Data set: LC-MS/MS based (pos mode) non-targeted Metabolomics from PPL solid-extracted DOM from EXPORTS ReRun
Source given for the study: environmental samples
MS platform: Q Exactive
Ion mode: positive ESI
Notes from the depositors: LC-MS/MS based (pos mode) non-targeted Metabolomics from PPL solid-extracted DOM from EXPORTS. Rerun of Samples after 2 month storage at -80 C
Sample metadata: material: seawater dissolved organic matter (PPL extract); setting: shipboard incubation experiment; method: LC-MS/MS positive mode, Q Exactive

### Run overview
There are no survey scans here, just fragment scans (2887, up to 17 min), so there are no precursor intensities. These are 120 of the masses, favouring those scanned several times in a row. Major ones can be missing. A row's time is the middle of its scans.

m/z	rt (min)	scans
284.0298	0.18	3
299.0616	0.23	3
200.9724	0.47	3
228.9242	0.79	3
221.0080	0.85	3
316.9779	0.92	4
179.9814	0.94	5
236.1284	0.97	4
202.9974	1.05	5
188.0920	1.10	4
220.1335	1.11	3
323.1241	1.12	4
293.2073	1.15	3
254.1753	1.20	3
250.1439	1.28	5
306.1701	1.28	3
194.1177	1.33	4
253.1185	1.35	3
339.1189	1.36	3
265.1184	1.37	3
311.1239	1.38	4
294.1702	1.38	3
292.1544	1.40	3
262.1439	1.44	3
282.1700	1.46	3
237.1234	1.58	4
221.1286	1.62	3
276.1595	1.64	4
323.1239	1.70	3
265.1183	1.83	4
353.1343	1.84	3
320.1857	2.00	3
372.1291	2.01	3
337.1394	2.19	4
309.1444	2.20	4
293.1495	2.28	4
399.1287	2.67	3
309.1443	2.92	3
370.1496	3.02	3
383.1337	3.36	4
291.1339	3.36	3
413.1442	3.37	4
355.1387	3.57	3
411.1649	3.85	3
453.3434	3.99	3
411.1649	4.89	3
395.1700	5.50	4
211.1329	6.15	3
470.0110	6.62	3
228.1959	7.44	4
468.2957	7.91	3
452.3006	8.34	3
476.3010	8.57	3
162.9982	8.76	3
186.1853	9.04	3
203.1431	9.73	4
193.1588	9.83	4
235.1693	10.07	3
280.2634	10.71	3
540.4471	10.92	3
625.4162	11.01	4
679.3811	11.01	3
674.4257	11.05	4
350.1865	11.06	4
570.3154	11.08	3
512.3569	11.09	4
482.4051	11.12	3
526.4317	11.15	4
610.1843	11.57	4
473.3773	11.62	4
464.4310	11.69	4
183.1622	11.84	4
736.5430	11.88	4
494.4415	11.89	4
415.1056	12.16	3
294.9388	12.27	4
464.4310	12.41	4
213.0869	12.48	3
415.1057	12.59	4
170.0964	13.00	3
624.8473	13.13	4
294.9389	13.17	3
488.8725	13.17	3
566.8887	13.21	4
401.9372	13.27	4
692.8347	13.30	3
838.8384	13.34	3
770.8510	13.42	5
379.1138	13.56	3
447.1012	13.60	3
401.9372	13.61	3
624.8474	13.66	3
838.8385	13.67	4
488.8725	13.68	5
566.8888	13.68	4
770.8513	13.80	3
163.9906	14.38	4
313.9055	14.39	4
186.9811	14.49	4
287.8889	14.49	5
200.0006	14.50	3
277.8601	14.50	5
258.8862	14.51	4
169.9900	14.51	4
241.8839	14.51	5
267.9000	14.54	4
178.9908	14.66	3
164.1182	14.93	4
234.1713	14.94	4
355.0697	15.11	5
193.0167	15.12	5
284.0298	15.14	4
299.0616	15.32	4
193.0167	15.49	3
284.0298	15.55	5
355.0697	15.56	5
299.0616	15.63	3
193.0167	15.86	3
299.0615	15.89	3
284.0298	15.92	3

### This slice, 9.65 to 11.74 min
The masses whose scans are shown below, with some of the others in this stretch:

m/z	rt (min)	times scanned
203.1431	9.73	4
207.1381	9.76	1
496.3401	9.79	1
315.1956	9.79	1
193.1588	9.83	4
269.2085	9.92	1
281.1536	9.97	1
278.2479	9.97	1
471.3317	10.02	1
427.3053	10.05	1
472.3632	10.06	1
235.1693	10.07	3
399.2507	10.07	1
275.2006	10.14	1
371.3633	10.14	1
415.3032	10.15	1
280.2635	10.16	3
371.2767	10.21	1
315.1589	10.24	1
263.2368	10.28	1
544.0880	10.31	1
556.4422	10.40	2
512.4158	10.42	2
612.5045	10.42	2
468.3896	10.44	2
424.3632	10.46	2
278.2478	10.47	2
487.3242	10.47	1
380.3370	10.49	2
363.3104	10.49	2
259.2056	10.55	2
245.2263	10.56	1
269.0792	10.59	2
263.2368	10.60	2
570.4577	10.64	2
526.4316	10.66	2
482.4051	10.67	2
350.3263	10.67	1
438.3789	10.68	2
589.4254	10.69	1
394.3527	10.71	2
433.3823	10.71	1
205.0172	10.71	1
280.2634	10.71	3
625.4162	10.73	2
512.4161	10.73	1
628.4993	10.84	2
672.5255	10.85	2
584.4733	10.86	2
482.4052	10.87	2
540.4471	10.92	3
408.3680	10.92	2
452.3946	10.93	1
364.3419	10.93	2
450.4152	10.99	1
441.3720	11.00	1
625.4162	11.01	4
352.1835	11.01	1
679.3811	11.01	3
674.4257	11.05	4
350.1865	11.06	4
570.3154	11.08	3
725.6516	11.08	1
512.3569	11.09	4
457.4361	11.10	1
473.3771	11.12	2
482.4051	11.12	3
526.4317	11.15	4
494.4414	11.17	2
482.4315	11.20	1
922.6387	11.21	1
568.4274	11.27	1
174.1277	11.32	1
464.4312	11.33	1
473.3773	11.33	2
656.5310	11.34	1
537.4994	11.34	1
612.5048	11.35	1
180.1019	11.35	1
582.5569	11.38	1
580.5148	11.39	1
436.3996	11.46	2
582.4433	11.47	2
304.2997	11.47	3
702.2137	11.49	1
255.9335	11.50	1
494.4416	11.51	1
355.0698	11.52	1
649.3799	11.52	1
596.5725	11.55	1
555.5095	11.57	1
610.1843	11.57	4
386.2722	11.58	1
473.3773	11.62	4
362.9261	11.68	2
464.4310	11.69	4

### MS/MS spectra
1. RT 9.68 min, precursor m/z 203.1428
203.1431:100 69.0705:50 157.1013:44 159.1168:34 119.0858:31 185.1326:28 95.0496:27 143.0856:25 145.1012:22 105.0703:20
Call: Ion formula C14H19O+; adduct and structure open.
Assigned peaks: 69.0705 = C5H9+ loss of C9H10O; 95.0496 = C6H7O+ loss of C8H12; 105.0703 = C8H9+ loss of C6H10O; 119.0858 = C9H11+ loss of C5H8O; 143.0856 = C11H11+ loss of C3H8O; 145.1012 = C11H13+ loss of C3H6O; 157.1013 = C12H13+ loss of C2H6O; 159.1168 = C12H15+ loss of C2H4O; 185.1326 = C14H17+ loss of H2O; 203.1431 = C14H19O+ precursor

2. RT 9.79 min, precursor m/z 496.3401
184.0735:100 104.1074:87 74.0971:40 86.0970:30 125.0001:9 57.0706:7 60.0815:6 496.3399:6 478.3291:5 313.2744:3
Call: lysophosphatidylcholine; LPC 16:0; C24H50NO7P; [M+H]+.
Assigned peaks: 57.0706 = C4H9+; 60.0815 = C3H10N+; 74.0971 = C4H12N+; 86.0970 = C5H12N+; 104.1074 = C5H14NO+; 125.0001 = C2H6O4P+; 184.0735 = C5H15NO4P+; 478.3291 = C24H49NO6P+ loss of H2O; 496.3399 = C24H51NO7P+ precursor

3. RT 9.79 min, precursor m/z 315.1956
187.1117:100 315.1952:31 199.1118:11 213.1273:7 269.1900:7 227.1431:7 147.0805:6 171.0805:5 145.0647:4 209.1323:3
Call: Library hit: 1,4a-dimethyl-9-oxo-7-propan-2-yl-3,4,10,10a-tetrahydro-2H-phenanthrene-1-carboxylic acid; C20H26O3; [M+H]+; CC(C)c1ccc2c(c1)C(=O)CC1C(C)(C(=O)O)CCCC21C. (Prenol lipids).
Assigned peaks: 145.0647 = C10H9O+ loss of C10H18O2; 147.0805 = C10H11O+ loss of C10H16O2; 171.0805 = C12H11O+ loss of C8H16O2; 187.1117 = C13H15O+ loss of C7H12O2; 199.1118 = C14H15O+ loss of C6H12O2; 209.1323 = C16H17+ loss of C4H10O3; 213.1273 = C15H17O+ loss of C5H10O2; 227.1431 = C16H19O+ loss of C4H8O2; 269.1900 = C19H25O+ loss of CH2O2; 315.1952 = C20H27O3+ precursor

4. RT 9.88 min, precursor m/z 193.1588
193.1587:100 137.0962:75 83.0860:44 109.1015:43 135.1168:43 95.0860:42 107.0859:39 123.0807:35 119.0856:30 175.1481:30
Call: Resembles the [M+H-2H2O]+ spectrum of 12-Hydroxy lauric acid (O=C(O)CCCCCCCCCCCO, m/z 181.1587); the precursor differs by +C. That gives C13H21O+. The scaffold is a hypothesis.
Assigned peaks: 83.0860 = C6H11+ loss of C7H10O; 95.0860 = C7H11+ loss of C6H10O; 107.0859 = C8H11+ loss of C5H10O; 109.1015 = C8H13+ loss of C5H8O; 119.0856 = C9H11+ loss of C4H10O; 123.0807 = C8H11O+ loss of C5H10; 135.1168 = C10H15+ loss of C3H6O; 137.0962 = C9H13O+ loss of C4H8; 175.1481 = C13H19+ loss of H2O; 193.1587 = C13H21O+ precursor

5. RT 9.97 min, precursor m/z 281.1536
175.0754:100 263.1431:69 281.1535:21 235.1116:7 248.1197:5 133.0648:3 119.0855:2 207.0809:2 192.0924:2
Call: Likely formula C19H20O2 ([M+H]+, ion C19H21O2+).
Assigned peaks: 175.0754 = C11H11O2+ loss of C8H10; 235.1116 = C17H15O+ loss of C2H6O; 263.1431 = C19H19O+ loss of H2O; 281.1535 = C19H21O2+ precursor

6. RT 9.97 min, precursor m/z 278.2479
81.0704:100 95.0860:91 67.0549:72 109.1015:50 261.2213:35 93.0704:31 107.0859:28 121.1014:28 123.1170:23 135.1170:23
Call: Ion formula C18H32NO+; adduct and structure open. Class: Fatty Acyls.
Assigned peaks: 67.0549 = C5H7+; 81.0704 = C6H9+ loss of C12H23NO; 93.0704 = C7H9+ loss of C11H23NO; 95.0860 = C7H11+ loss of C11H21NO; 107.0859 = C8H11+ loss of C10H21NO; 109.1015 = C8H13+ loss of C10H19NO; 121.1014 = C9H13+ loss of C9H19NO; 123.1170 = C9H15+ loss of C9H17NO; 135.1170 = C10H15+ loss of C8H17NO; 261.2213 = C18H29O+ loss of NH3

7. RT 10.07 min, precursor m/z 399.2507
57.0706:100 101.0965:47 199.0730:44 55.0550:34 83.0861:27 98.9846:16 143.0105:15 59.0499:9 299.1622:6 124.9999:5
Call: Level 2: Tri(butoxyethyl)phosphate | C18H39O7P | [M+H]+ | CCCCOCCOP(=O)(OCCOCCCC)OCCOCCCC. (Organic phosphoric acids and derivatives).
Assigned peaks: 55.0550 = C4H7+; 57.0706 = C4H9+; 59.0499 = C3H7O+; 83.0861 = C6H11+; 98.9846 = H4O4P+; 101.0965 = C6H13O+; 124.9999 = C2H6O4P+; 143.0105 = C2H8O5P+; 199.0730 = C6H16O5P+; 299.1622 = C12H28O6P+ loss of C6H12O

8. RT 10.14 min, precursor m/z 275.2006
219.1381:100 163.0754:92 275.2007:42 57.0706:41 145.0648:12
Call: Likely formula C18H26O2 ([M+H]+, ion C18H27O2+). Class: Benzene and substituted derivatives.
Assigned peaks: 57.0706 = C4H9+; 145.0648 = C10H9O+ loss of C8H18O; 163.0754 = C10H11O2+ loss of C8H16; 219.1381 = C14H19O2+ loss of C4H8; 275.2007 = C18H27O2+ precursor
Candidates for C18H26O2 [M+H]+, with the chance of each: 4-(3,5-ditert-butyl-4-hydroxyphenyl)but-3-en-2-one, CC(=O)C=Cc1cc(C(C)(C)C)c(O)c(C(C)(C)C)c1: 20%; 3-(3,5-ditert-butyl-4-hydroxyphenyl)-2-methylprop-2-enal, CC(C=O)=Cc1cc(C(C)(C)C)c(O)c(C(C)(C)C)c1: 15%; not listed: 65%

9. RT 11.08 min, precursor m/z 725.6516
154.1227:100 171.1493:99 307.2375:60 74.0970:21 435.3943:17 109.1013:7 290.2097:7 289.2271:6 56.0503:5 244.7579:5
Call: Low-mass fragments fit 171.1493 C9H19N2O+, 154.1227 C9H16NO+, 109.1013 C8H13+, 74.0970 C4H12N+.

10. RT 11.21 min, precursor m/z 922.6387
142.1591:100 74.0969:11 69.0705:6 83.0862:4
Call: Low-mass fragments fit 142.1591 C9H20N+, 74.0969 C4H12N+, 69.0705 C5H9+.

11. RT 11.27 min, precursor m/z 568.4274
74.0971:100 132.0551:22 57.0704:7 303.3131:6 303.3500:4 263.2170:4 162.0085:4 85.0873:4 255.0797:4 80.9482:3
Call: Low-mass fragments fit 74.0971 C4H12N+, 57.0704 C4H9+.

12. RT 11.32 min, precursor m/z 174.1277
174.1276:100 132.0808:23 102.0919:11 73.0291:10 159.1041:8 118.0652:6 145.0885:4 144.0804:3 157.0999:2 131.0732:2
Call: [M+H]+ of C12H15N, probably 2,2,4-Trimethyl-1,2-dihydroquinoline, CC1=CC(C)(C)Nc2ccccc21. Class: Quinolines and derivatives.
Assigned peaks: 118.0652 = C8H8N+ loss of C4H8; 131.0732 = C9H9N+•; 132.0808 = C9H10N+ loss of C3H6; 144.0804 = C10H10N+ loss of C2H6; 145.0885 = C10H11N+•; 159.1041 = C11H13N+•; 174.1276 = C12H16N+ precursor
Candidates for C12H15N [M+H]+, with the chance of each: 2,2,4-Trimethyl-1,2-dihydroquinoline, CC1=CC(C)(C)Nc2ccccc21: 74%; not listed: 26%

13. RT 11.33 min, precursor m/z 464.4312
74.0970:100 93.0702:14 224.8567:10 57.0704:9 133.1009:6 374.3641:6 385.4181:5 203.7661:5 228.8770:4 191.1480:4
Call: Low-mass fragments fit 93.0702 C7H9+, 74.0970 C4H12N+, 57.0704 C4H9+.

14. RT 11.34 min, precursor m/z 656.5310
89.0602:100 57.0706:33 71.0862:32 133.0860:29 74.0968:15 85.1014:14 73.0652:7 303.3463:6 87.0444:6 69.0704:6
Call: Likely CCCCCCCCCCCCCCCCOCCOCCOCCOCCOCCOCCOCCOCCOCCO or a close isomer (C34H70O10, [M+NH4]+).
Assigned peaks: 57.0706 = C4H9+; 69.0704 = C5H9+; 71.0862 = C5H11+; 73.0652 = C4H9O+; 85.1014 = C6H13+; 87.0444 = C4H7O2+

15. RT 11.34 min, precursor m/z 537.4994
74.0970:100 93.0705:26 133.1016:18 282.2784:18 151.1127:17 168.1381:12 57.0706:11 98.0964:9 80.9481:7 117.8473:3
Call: Candidate ion formulas, none certain: C33H65N2O3+ 0.55. If right, neutral C33H64N2O3, [M+H]+. Assuming C33H65N2O3+: peaks explained: 168.1381 C10H18NO+, 151.1127 C10H15O+, 133.1016 C10H13+, 98.0964 C6H12N+, 93.0705 C7H9+, 74.0970 C4H12N+, 57.0706 C4H9+.

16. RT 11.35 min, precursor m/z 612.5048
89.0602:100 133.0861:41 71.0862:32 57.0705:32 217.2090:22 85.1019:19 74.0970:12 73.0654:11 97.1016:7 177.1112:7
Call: Tentatively CCCCCCCCCCCCOCCOCCOCCOCCOCCOCCOCCOCCOCCCC or a related isomer (C32H66O9, [M+NH4]+). Class: Organooxygen compounds.
Assigned peaks: 57.0705 = C4H9+; 71.0862 = C5H11+; 73.0654 = C4H9O+; 85.1019 = C6H13+; 97.1016 = C7H13+

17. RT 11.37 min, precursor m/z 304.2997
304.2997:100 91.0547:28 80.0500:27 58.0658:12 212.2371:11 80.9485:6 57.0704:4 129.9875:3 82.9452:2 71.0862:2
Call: Likely Benzododecinium, CCCCCCCCCCCC[N+](C)(C)Cc1ccccc1 or a close isomer (C21H38N, [M]+).
Assigned peaks: 57.0704 = C4H9+; 58.0658 = C3H8N+; 71.0862 = C5H11+; 80.0500 = C5H6N+; 91.0547 = C7H7+; 212.2371 = C14H30N+ loss of C7H8; 304.2997 = C21H38N+ precursor

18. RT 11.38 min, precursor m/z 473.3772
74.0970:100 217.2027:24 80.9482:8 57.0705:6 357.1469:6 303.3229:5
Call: Low-mass fragments fit 74.0970 C4H12N+, 57.0705 C4H9+. Candidate ion formulas, none certain: C26H53N2O3S+ 0.15.

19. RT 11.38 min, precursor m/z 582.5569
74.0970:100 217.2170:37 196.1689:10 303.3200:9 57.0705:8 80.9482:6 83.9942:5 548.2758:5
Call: Low-mass fragments fit 74.0970 C4H12N+, 57.0705 C4H9+. Candidate ion formulas, none certain: C35H72N3O3+ 0.20.

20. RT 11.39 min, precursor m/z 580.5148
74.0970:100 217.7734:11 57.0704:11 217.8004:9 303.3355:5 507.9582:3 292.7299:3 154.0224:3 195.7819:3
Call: Low-mass fragments fit 74.0970 C4H12N+, 57.0704 C4H9+.

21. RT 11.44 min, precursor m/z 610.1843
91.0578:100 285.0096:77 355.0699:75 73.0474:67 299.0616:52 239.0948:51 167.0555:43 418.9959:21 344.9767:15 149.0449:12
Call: Reads as siloxane background ion.

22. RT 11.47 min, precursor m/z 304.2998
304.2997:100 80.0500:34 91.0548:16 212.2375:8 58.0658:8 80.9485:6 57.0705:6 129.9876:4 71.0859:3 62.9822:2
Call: Likely Benzododecinium, CCCCCCCCCCCC[N+](C)(C)Cc1ccccc1 or a close isomer (C21H38N, [M]+).
Assigned peaks: 57.0705 = C4H9+; 58.0658 = C3H8N+; 71.0859 = C5H11+; 80.0500 = C5H6N+; 91.0548 = C7H7+; 212.2375 = C14H30N+ loss of C7H8; 304.2997 = C21H38N+ precursor

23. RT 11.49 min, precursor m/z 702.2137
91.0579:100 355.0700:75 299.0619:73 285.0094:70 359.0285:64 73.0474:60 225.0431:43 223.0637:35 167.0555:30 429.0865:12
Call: Reads as siloxane background ion.

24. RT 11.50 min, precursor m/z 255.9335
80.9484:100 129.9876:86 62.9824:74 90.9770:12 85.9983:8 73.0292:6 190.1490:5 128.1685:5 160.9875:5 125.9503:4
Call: Reads as inorganic or metal-containing ion.

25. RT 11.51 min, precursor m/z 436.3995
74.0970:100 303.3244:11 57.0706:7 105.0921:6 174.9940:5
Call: Ion formula C24H54NO5+; adduct and structure open. Class: Organooxygen compounds. This scan alone may not settle the call.
Assigned peaks: 57.0706 = C4H9+; 105.0921 = C5H13O2+

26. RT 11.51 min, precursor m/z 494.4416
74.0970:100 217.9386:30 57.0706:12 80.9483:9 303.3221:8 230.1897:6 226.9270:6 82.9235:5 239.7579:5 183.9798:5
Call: Tentative composition C27H60NO6+. Another ion of the same compound would help confirm this.
Assigned peaks: 57.0706 = C4H9+; 74.0970 = C4H12N+

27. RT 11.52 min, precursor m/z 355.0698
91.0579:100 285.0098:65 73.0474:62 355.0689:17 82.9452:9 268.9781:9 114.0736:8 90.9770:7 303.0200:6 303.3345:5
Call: Reads as siloxane background ion.

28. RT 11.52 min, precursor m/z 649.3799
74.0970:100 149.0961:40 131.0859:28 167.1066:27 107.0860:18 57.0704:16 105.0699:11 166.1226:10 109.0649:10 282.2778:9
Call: Low-mass fragments fit 166.1226 C10H16NO+, 149.0961 C10H13O+, 131.0859 C10H11+, 109.0649 C7H9O+, 107.0860 C8H11+, 105.0699 C8H9+, 74.0970 C4H12N+, 57.0704 C4H9+.

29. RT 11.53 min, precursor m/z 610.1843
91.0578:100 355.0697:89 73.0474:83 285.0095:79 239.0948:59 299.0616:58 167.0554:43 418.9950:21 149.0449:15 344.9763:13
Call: Reads as siloxane background ion.

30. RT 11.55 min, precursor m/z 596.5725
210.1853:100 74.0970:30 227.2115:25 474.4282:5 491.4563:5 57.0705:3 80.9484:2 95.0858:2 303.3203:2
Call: Low-mass fragments fit 74.0970 C4H12N+. Candidate ion formulas, none certain: C36H74N3O3+ 0.27.

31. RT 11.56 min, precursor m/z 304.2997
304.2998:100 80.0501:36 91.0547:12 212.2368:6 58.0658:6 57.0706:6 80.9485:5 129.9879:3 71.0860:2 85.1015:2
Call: Likely Benzododecinium, CCCCCCCCCCCC[N+](C)(C)Cc1ccccc1 or a close isomer (C21H38N, [M]+).
Assigned peaks: 57.0706 = C4H9+; 58.0658 = C3H8N+; 71.0860 = C5H11+; 80.0501 = C5H6N+; 85.1015 = C6H13+; 91.0547 = C7H7+; 304.2998 = C21H38N+ precursor

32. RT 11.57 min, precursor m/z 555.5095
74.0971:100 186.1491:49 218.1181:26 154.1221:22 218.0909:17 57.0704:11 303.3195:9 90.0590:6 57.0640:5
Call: Candidate ion formulas, none certain: C33H67N2O4+ 0.77. If right, neutral C33H66N2O4, [M+H]+. Assuming C33H67N2O4+: peaks explained: 186.1491 C10H20NO2+, 154.1221 C9H16NO+, 74.0971 C4H12N+, 57.0704 C4H9+.

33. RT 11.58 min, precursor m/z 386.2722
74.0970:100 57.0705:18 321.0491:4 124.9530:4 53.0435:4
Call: Low-mass fragments fit 74.0970 C4H12N+. Candidate ion formulas, none certain: C21H40NO3S+ 0.48.

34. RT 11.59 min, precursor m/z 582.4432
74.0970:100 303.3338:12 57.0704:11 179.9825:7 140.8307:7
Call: Low-mass fragments fit 74.0970 C4H12N+, 57.0704 C4H9+.

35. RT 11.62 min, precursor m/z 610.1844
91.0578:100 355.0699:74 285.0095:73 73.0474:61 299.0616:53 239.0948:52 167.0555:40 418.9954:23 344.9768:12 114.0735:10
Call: Reads as siloxane background ion.

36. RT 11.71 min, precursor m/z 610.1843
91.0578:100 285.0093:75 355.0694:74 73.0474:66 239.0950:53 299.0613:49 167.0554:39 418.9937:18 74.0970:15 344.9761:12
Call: Reads as siloxane background ion.

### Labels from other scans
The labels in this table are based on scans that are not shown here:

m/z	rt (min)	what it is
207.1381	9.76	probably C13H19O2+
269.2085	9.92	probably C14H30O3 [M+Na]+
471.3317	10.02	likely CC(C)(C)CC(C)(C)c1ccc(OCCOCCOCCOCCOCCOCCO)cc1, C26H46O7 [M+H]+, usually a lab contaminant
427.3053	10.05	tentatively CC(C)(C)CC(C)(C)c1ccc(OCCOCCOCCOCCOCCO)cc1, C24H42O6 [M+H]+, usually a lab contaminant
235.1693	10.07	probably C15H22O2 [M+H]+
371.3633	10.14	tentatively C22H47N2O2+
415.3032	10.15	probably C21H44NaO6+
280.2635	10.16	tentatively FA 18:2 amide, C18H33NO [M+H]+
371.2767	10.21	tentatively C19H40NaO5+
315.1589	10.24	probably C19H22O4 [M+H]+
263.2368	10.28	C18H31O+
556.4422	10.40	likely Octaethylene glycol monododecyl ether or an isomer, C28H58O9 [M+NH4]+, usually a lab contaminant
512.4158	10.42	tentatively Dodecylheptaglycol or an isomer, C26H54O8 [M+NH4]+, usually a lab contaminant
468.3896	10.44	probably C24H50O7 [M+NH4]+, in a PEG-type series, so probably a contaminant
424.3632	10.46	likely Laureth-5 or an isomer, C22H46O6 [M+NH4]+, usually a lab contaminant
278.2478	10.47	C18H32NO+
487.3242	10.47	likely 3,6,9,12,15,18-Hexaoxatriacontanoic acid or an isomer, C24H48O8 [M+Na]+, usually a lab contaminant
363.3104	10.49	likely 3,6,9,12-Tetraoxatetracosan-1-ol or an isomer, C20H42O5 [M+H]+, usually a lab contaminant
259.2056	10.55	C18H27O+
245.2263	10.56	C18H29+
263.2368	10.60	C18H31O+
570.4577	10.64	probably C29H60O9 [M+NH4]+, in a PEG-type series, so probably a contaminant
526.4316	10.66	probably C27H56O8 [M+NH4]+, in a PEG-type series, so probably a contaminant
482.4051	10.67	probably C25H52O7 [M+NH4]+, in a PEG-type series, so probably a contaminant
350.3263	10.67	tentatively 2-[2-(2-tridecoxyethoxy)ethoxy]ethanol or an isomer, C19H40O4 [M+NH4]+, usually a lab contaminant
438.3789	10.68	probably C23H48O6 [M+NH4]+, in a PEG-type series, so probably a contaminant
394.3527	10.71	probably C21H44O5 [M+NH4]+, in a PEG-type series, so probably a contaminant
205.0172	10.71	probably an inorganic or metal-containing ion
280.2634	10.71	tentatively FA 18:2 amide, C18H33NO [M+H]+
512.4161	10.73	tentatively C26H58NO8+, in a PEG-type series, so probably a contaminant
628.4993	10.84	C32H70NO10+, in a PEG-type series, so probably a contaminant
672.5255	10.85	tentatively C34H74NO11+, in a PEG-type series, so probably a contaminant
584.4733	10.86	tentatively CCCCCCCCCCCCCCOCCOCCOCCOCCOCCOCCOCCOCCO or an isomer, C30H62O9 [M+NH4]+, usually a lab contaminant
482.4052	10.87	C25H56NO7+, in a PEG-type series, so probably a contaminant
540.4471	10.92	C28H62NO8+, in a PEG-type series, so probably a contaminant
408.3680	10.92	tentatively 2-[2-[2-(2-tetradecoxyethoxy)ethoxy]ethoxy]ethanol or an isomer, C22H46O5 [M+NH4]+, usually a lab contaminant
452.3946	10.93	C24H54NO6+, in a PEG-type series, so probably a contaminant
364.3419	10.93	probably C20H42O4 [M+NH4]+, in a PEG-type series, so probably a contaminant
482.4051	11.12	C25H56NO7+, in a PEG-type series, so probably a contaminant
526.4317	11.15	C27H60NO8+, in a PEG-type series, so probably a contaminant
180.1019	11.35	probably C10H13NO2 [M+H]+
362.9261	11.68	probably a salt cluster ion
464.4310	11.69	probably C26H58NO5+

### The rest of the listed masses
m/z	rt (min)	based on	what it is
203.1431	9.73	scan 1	C14H19O+
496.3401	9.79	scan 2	LPC 16:0, C24H50NO7P [M+H]+
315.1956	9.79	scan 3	putatively 1,4a-dimethyl-9-oxo-7-propan-2-yl-3,4,10,10a-tetrahydro-2H-phenanthrene-1-carboxylic acid, C20H26O3 [M+H]+
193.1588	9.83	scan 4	C13H21O+
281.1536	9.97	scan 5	probably C19H20O2 [M+H]+
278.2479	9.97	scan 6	C18H32NO+
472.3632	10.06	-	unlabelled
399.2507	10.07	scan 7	putatively Tri(butoxyethyl)phosphate, C18H39O7P [M+H]+, usually a lab contaminant
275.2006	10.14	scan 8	probably C18H26O2 [M+H]+
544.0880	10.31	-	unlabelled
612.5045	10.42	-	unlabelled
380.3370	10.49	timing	probably [M+NH4]+ of the molecule that gives 363.3104 (likely 3,6,9,12-Tetraoxatetracosan-1-ol or an isomer), usually a lab contaminant
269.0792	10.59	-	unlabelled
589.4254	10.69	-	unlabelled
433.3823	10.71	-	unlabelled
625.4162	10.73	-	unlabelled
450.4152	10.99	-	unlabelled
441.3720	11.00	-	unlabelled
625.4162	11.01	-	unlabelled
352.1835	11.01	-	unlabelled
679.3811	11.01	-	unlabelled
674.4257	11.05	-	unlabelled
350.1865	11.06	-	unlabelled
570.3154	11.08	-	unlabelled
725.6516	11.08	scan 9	unlabelled
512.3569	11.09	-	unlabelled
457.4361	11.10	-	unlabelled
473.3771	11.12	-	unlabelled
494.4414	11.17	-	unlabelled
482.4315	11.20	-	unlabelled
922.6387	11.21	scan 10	unlabelled
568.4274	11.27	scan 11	unlabelled
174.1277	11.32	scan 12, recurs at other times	likely 2,2,4-Trimethyl-1,2-dihydroquinoline, C12H15N [M+H]+, usually a lab contaminant (perhaps background, or a peak's tail)
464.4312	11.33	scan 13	unlabelled
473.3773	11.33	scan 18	unlabelled
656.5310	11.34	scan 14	likely CCCCCCCCCCCCCCCCOCCOCCOCCOCCOCCOCCOCCOCCOCCO or an isomer, C34H70O10 [M+NH4]+, usually a lab contaminant
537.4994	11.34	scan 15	unlabelled
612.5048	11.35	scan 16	tentatively CCCCCCCCCCCCOCCOCCOCCOCCOCCOCCOCCOCCOCCCC or an isomer, C32H66O9 [M+NH4]+, usually a lab contaminant
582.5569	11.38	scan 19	unlabelled
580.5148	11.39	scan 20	unlabelled
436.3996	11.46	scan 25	probably C24H54NO5+, in a PEG-type series, so probably a contaminant
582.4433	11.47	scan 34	unlabelled
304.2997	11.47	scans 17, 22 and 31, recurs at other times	likely Benzododecinium or an isomer, C21H38N [M]+, usually a lab contaminant (perhaps background, or a peak's tail)
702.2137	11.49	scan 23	probably a siloxane background ion
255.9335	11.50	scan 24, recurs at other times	probably an inorganic or metal-containing ion (perhaps background, or a peak's tail)
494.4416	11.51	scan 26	tentatively C27H60NO6+
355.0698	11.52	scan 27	probably a siloxane background ion
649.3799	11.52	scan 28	unlabelled
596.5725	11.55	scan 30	unlabelled
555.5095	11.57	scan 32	unlabelled
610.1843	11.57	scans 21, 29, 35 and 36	probably a siloxane background ion
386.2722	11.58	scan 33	unlabelled
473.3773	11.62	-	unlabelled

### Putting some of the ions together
- At 10.49 min, 2 masses probably come from one molecule, likely 3,6,9,12-Tetraoxatetracosan-1-ol or an isomer (C20H42O5), usually a lab contaminant: 363.3104 [M+H]+ and 380.3370 [M+NH4]+.